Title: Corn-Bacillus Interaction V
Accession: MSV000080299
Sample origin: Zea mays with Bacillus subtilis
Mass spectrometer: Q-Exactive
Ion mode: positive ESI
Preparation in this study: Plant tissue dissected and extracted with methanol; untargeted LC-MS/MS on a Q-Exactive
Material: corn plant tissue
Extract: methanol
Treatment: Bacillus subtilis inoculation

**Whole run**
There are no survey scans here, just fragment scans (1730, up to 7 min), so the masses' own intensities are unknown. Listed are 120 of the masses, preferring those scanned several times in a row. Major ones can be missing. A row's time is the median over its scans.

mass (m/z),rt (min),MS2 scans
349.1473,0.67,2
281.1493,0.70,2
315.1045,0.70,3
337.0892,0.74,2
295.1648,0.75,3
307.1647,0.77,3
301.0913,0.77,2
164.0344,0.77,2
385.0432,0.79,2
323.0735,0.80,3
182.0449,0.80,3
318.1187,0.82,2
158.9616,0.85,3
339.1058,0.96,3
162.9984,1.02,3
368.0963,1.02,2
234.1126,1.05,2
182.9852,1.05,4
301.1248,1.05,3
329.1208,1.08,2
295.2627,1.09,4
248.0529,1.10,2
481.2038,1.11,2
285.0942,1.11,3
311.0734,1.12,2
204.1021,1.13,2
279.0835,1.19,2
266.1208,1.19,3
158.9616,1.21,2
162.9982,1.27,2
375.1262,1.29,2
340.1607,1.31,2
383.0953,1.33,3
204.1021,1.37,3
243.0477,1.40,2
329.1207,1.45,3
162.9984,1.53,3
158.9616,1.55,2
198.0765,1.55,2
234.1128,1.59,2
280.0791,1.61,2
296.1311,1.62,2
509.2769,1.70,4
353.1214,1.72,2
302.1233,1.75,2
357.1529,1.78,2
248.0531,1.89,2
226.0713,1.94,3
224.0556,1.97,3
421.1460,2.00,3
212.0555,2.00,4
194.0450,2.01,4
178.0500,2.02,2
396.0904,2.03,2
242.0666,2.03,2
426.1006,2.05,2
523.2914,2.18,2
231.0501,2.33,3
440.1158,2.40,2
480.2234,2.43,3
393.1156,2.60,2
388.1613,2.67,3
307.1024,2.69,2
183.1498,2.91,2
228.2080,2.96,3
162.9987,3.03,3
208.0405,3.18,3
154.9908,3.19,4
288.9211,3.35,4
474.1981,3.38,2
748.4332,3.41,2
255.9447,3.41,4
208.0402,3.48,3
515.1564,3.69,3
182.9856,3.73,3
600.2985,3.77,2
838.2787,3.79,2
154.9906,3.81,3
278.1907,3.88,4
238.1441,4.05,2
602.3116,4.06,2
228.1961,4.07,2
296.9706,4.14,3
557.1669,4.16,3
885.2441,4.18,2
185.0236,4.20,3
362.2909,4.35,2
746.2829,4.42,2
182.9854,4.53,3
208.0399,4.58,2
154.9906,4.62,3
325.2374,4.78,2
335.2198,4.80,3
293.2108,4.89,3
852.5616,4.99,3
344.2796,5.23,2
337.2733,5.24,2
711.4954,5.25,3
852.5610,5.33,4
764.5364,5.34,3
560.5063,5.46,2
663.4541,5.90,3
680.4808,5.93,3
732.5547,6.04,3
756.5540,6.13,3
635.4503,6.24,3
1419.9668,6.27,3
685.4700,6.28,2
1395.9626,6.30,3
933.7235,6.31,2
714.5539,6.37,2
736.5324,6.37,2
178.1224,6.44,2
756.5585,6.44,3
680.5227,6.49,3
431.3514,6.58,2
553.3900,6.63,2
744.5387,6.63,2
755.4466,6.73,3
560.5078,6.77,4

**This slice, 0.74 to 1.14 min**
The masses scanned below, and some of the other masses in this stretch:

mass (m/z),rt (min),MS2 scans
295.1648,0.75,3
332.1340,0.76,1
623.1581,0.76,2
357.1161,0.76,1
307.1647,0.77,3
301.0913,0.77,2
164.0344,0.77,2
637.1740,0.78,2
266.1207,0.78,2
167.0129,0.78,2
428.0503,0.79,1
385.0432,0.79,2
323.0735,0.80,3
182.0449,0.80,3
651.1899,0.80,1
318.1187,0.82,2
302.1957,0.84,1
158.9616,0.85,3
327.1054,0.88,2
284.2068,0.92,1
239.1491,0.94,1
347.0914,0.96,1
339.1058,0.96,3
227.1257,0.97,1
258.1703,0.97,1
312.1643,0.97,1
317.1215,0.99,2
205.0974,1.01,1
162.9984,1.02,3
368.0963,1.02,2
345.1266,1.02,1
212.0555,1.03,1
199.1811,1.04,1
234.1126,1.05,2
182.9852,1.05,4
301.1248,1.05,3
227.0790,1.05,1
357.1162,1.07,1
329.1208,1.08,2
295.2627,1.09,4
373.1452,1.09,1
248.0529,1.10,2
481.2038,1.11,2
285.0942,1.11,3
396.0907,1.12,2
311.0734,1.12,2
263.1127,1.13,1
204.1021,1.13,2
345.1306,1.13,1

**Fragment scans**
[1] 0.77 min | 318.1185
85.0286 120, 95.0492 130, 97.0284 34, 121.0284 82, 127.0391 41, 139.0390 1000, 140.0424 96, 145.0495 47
[M+NH4]+ of C13H16O8; a weak lead is Benzoic acid + 1O, O-Hex, O=C(O)c1ccc(OC2OC(CO)C(O)C(O)C2O)cc1 or something close to it. Likely class: Organooxygen compounds.
Possible structures for C13H16O8 [M+NH4]+ (probability):
Benzoic acid + 1O, O-Hex, O=C(O)c1ccc(OC2OC(CO)C(O)C(O)C2O)cc1, p=0.14
glucosyl salicylate, O=C(OC1OC(CO)C(O)C(O)C1O)c1ccccc1O, p=0.04
1-(4-Hydroxybenzoyl)glucose, O=C(OC1OC(CO)C(O)C(O)C1O)c1ccc(O)cc1, p=0.04
none of these, p=0.78
Peak assignments:
85.0286: C4H5O2+
95.0492: C6H7O+
121.0284: C7H5O2+ (loss of C6H15NO6)
127.0391: C6H7O3+ (loss of C7H13NO5)
139.0390: C7H7O3+ (loss of C6H13NO5)
145.0495: C6H9O4+ (loss of C7H11NO4)

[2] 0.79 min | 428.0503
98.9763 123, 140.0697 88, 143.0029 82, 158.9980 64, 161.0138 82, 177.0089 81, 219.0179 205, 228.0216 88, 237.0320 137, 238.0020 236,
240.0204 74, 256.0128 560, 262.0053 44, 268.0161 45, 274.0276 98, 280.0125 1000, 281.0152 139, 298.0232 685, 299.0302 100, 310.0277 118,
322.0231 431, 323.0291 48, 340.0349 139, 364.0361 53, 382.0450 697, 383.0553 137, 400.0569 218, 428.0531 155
Likely metal adduct ion.

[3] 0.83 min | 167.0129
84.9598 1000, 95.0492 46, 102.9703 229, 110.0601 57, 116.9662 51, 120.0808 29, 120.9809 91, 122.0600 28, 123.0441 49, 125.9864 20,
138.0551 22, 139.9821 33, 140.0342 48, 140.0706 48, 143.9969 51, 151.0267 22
Likely inorganic or metal-containing ion.

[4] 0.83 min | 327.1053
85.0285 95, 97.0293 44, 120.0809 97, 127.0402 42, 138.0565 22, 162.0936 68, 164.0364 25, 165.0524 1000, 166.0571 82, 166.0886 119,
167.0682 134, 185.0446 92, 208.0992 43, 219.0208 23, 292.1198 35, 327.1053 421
Likely formula C13H20O8 ([M+Na]+, ion C13H20NaO8+).
Possible structures for C13H20O8 [M+Na]+ (probability):
CC1=CC(=O)OC(C)C1OC1OC(CO)C(O)C(O)C1O, p=0.10
none of these, p=0.90
Peak assignments:
85.0285: C4H5O2+
97.0293: C5H5O2+
165.0524: C7H10NaO3+ (loss of C6H10O5)
167.0682: C7H12NaO3+ (loss of C6H8O5)
185.0446: C8H9O5+ (loss of C5H11NaO3)
327.1053: C13H20NaO8+ (precursor)

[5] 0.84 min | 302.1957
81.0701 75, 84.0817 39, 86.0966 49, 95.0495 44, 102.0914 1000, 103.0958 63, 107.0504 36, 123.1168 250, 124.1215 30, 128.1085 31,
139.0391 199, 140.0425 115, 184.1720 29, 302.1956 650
Tentatively CC1(C)CC(OC(=O)CCC(=O)O)CC(C)(C)N1CCO (C15H27NO5, [M+H]+).
Possible structures for C15H27NO5 [M+H]+ (probability):
CC1(C)CC(OC(=O)CCC(=O)O)CC(C)(C)N1CCO, p=0.63
CC1(C)CC(O)CC(C)(C)N1CCOC(=O)CCC(=O)O, p=0.05
CCON1C(C)(C)CC(OC(=O)CCC(=O)O)CC1(C)C, p=0.04
CC(O)N1C(C)(C)CC(OC(=O)CCC(=O)O)CC1(C)C, p=0.03
none of these, p=0.25
Peak assignments:
81.0701: C6H9+
86.0966: C5H12N+
95.0495: C6H7O+
102.0914: C5H12NO+
123.1168: C9H15+ (loss of C6H13NO5)
139.0391: C7H7O3+
302.1956: C15H28NO5+ (precursor)

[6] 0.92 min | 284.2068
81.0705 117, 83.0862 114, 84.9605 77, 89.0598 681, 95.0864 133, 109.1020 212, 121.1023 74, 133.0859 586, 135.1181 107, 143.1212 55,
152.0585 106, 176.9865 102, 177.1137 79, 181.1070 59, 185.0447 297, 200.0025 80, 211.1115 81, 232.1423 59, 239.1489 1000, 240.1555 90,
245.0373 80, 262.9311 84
Likely formula C12H26O6 ([M+NH4]+, ion C12H30NO6+). Likely class: Organooxygen compounds.
Possible structures for C12H26O6 [M+NH4]+ (probability):
3,6,9,12,15-Pentaoxaheptadecan-1-ol, CCOCCOCCOCCOCCOCCO, p=0.54
none of these, p=0.46
Peak assignments:
81.0705: C6H9+
83.0862: C6H11+
89.0598: C4H9O2+
95.0864: C7H11+
109.1020: C8H13+
133.0859: C6H13O3+
181.1070: C7H17O5+ (loss of C5H13NO)
239.1489: C10H23O6+ (loss of C2H7N)

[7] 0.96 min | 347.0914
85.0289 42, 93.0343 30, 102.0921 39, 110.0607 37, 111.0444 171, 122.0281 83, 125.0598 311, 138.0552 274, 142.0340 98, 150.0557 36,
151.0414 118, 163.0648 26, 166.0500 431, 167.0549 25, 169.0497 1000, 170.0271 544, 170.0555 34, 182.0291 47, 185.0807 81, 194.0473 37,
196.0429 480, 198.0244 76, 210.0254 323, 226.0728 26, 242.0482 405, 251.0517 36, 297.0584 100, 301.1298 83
Likely formula C13H18N2O7S ([M+H]+, ion C13H19N2O7S+). A better scan would help confirm this.
Peak assignments:
85.0289: C4H5O2+
111.0444: C6H7O2+
122.0281: C3H8NO2S+
125.0598: C7H9O2+
138.0552: C7H8NO2+
142.0340: C2H8NO6+
166.0500: C8H8NO3+ (loss of C5H11NO4S)
169.0497: C8H9O4+ (loss of C5H10N2O3S)
170.0271: C7H8NO2S+ (loss of C6H11NO5)
182.0291: C4H8NO7+ (loss of C9H11NS)
185.0807: C9H13O4+ (loss of C4H6N2O3S)
196.0429: C9H10NO2S+ (loss of C4H9NO5)
242.0482: C10H12NO4S+ (loss of C3H7NO3)

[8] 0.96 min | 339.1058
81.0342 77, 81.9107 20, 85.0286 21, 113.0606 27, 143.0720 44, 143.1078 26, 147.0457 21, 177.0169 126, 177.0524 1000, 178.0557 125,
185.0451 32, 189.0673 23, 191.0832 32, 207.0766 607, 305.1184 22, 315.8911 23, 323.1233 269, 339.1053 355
Ion formula probably C14H20NaO8+. This ion alone may not settle the call.
Peak assignments:
81.0342: C5H5O+
177.0169: C7H6NaO4+ (loss of C7H14O4)
177.0524: C8H10NaO3+ (loss of C6H10O5)
339.1053: C14H20NaO8+ (precursor)

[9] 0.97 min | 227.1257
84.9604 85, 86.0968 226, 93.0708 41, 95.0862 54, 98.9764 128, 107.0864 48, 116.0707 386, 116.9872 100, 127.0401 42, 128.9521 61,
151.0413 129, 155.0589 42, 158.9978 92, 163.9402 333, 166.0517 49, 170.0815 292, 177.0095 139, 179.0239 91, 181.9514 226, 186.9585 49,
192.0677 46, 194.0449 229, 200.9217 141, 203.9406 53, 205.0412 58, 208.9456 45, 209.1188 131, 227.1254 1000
By mass alone: 170.0815 C8H12NO3+, 86.0968 C5H12N+. Possible markers: 86.0968 (leucine or isoleucine immonium). No confident formula. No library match.

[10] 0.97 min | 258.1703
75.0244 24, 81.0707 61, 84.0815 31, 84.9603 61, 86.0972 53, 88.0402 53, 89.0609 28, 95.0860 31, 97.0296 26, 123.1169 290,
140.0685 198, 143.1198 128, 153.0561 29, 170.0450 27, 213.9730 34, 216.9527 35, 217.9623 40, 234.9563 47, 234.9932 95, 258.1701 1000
Composition C13H24NO4+; not identified further. A better scan would help confirm this.

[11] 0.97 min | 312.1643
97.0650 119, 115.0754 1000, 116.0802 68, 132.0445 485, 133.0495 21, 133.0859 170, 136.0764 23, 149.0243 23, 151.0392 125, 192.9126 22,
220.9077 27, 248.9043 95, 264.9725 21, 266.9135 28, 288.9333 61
Ion formula probably C12H26NO8+. A better scan would help confirm this.
Peak assignments:
97.0650: C6H9O+
115.0754: C6H11O2+ (loss of C6H15NO6)
133.0859: C6H13O3+ (loss of C6H13NO5)
151.0392: C8H7O3+

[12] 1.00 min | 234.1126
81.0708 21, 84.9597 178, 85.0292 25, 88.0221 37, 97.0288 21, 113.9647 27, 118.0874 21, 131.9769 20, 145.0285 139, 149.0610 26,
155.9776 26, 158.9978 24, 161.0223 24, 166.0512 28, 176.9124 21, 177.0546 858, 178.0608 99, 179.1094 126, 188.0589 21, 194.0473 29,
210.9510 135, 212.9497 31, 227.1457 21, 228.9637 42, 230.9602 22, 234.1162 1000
Formula candidates: C13H16NO3+, score 0.23. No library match.

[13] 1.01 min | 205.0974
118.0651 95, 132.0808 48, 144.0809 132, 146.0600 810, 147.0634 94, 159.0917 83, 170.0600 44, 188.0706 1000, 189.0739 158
Level 2: Tryptophan | C11H12N2O2 | [M+H]+ | NC(Cc1c[nH]c2ccccc12)C(=O)O Alternative with the same formula: O=C(O)CNCc1c[nH]c2ccccc12. Class: Organoheterocyclic compounds > Indoles and derivatives.
Peak assignments:
118.0651: C8H8N+ (loss of C3H5NO2)
132.0808: C9H10N+ (loss of C2H3NO2)
144.0809: C10H10N+ (loss of CH3NO2)
146.0600: C9H8NO+ (loss of C2H5NO)
159.0917: C10H11N2+ (loss of CH2O2)
170.0600: C11H8NO+ (loss of H2O + NH3)
188.0706: C11H10NO2+ (loss of NH3)

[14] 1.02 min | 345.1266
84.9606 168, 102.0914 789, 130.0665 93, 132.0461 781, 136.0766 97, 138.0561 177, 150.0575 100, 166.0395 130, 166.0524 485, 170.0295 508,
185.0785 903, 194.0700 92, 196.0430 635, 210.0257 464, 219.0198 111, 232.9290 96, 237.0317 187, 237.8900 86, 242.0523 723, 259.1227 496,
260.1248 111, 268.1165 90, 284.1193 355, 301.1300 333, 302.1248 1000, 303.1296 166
By mass alone: 136.0766 C8H10NO+, 102.0914 C5H12NO+. No confident formula. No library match.

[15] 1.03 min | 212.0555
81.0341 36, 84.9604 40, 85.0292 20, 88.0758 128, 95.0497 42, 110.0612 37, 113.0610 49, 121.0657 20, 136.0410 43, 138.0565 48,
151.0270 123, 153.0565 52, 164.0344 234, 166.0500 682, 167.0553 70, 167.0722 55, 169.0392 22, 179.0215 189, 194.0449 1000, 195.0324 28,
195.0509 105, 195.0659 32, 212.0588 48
[M+H]+ of C9H9NO5, probably DIMBOA, COc1ccc2c(c1)OC(O)C(=O)N2O. Likely class: Benzoxazines.
Possible structures for C9H9NO5 [M+H]+ (probability):
DIMBOA, COc1ccc2c(c1)OC(O)C(=O)N2O, p=0.78
none of these, p=0.22
Peak assignments:
95.0497: C6H7O+ (loss of C3H3NO4)
151.0270: C7H5NO3+•
164.0344: C8H6NO3+ (loss of CH4O2)
166.0500: C8H8NO3+ (loss of CH2O2)
179.0215: C8H5NO4+•
194.0449: C9H8NO4+ (loss of H2O)

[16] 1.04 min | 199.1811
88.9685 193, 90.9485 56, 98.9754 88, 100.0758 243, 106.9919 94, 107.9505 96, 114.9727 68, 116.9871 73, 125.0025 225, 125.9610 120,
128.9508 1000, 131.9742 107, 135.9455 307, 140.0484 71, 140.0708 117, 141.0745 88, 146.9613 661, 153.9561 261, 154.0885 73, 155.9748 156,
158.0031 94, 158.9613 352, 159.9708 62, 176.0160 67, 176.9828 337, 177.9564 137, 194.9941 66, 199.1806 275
Ion formula probably C11H23N2O+. The call may need more than this one scan. Some main peaks are unassigned, so the spectrum may be mixed.

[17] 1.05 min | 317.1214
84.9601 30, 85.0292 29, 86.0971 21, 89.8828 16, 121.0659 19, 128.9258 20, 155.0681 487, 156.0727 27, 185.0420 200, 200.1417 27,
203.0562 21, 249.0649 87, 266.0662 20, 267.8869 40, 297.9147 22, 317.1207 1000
Ion formula probably C12H22NaO8+.
Peak assignments:
85.0292: C4H5O2+
155.0681: C6H12NaO3+ (loss of C6H10O5)
185.0420: C6H10NaO5+ (loss of C6H12O3)
203.0562: C8H11O6+
317.1207: C12H22NaO8+ (precursor)

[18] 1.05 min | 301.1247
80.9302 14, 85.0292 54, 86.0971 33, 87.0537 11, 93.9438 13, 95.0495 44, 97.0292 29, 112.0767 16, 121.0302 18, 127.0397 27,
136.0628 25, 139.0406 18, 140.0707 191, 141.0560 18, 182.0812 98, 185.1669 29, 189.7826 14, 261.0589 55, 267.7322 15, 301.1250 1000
By mass alone: 97.0292 C5H5O2+, 95.0495 C6H7O+, 86.0971 C5H12N+, 85.0292 C4H5O2+. Possible markers: 86.0971 (leucine or isoleucine immonium). No confident formula. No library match.

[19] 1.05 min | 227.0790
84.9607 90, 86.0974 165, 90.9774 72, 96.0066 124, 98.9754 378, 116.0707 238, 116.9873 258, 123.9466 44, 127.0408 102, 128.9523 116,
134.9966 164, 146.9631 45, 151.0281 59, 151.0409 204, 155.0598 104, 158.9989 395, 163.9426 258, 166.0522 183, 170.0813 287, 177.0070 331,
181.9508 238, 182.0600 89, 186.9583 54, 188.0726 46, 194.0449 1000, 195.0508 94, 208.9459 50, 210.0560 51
Appears at about the same time as scan 13, and the two masses fit one molecule, C11H12N2O2, as [M+H]+ there and [M+Na]+ here. So this ion is probably C11H12N2NaO2+.

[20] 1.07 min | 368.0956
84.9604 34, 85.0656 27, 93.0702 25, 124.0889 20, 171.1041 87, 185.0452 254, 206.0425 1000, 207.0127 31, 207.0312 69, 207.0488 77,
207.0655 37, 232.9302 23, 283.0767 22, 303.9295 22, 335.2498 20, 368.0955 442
Ion formula probably C14H19NNaO9+. This ion alone may not settle the call.
Peak assignments:
185.0452: C8H9O5+ (loss of C6H10NNaO4)
206.0425: C8H9NNaO4+ (loss of C6H10O5)
368.0955: C14H19NNaO9+ (precursor)

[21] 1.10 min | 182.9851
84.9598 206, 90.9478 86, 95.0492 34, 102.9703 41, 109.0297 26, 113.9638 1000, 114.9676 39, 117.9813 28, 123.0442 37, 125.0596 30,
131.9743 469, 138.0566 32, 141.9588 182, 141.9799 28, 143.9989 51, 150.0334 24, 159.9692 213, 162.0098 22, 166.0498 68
Likely inorganic or metal-containing ion.

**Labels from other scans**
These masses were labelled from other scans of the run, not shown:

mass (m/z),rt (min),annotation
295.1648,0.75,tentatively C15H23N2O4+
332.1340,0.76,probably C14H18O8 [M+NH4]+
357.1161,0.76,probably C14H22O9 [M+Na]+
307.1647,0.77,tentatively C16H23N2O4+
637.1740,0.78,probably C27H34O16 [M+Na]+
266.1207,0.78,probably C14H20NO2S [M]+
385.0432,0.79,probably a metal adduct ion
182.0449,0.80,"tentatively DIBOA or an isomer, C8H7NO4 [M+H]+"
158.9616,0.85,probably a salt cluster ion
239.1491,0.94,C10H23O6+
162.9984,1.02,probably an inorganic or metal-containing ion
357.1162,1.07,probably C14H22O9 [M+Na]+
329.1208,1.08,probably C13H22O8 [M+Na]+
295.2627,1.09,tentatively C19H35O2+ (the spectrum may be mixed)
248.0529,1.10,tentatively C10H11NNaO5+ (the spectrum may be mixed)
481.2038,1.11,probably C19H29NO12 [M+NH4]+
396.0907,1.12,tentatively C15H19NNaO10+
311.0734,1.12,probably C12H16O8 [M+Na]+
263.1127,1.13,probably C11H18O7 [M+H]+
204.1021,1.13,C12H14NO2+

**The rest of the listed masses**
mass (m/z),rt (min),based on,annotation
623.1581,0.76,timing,"probably [2M+Na]+ of the molecule that gives 318.1187 (tentatively Benzoic acid + 1O, O-Hex or an isomer)"
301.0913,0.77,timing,"probably [M+H]+ of the molecule that gives 318.1187 (tentatively Benzoic acid + 1O, O-Hex or an isomer)"
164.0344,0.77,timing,probably [M+H-H2O]+ of the molecule that gives 182.0449 (tentatively DIBOA or an isomer)
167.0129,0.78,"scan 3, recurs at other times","probably an inorganic or metal-containing ion (perhaps background, or a peak's tail)"
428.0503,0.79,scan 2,probably a metal adduct ion
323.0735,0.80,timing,"probably [M+Na]+ of the molecule that gives 318.1187 (tentatively Benzoic acid + 1O, O-Hex or an isomer)"
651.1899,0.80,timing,probably [2M+Na]+ of the molecule that gives 332.1340 (C14H18O8)
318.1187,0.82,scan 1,"tentatively Benzoic acid + 1O, O-Hex or an isomer, C13H16O8 [M+NH4]+"
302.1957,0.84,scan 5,"tentatively CC1(C)CC(OC(=O)CCC(=O)O)CC(C)(C)N1CCO, C15H27NO5 [M+H]+, usually a lab contaminant"
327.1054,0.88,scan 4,probably C13H20O8 [M+Na]+
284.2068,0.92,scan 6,probably C12H26O6 [M+NH4]+
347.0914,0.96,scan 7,probably C13H18N2O7S [M+H]+
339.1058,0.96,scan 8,tentatively C14H20NaO8+
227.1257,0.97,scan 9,no label
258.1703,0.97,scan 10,probably C13H24NO4+
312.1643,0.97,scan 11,tentatively C12H26NO8+
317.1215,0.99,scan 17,tentatively C12H22NaO8+
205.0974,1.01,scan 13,"putatively Tryptophan or an isomer, C11H12N2O2 [M+H]+"
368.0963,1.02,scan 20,tentatively C14H19NNaO9+
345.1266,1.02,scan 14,no label
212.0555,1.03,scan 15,"likely DIMBOA, C9H9NO5 [M+H]+"
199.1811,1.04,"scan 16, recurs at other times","tentatively C11H23N2O+ (the spectrum may be mixed) (perhaps background, or a peak's tail)"
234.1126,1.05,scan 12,no label
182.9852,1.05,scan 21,probably an inorganic or metal-containing ion
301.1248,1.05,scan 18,no label
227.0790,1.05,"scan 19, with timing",probably [M+Na]+ of the molecule that gives 205.0974 (putatively Tryptophan or an isomer)
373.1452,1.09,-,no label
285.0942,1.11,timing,probably [M+Na]+ of the molecule that gives 263.1127 (C11H18O7)
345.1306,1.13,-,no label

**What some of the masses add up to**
- At 0.76 min, 2 masses probably come from one molecule, C14H18O8: 332.1340 [M+NH4]+ and 651.1899 [2M+Na]+.
- At 0.80 min, 2 masses probably come from one molecule, tentatively DIBOA or an isomer (C8H7NO4): 182.0449 [M+H]+ and 164.0344 [M+H-H2O]+.
- At 0.82 min, 4 masses probably come from one molecule, tentatively Benzoic acid + 1O, O-Hex or an isomer (C13H16O8): 318.1187 [M+NH4]+, 301.0913 [M+H]+, 323.0735 [M+Na]+ and 623.1581 [2M+Na]+.
- At 1.01 min, 2 masses probably come from one molecule, putatively Tryptophan or an isomer (C11H12N2O2): 205.0974 [M+H]+ and 227.0790 [M+Na]+.
- At 1.13 min, 2 masses probably come from one molecule, C11H18O7: 263.1127 [M+H]+ and 285.0942 [M+Na]+.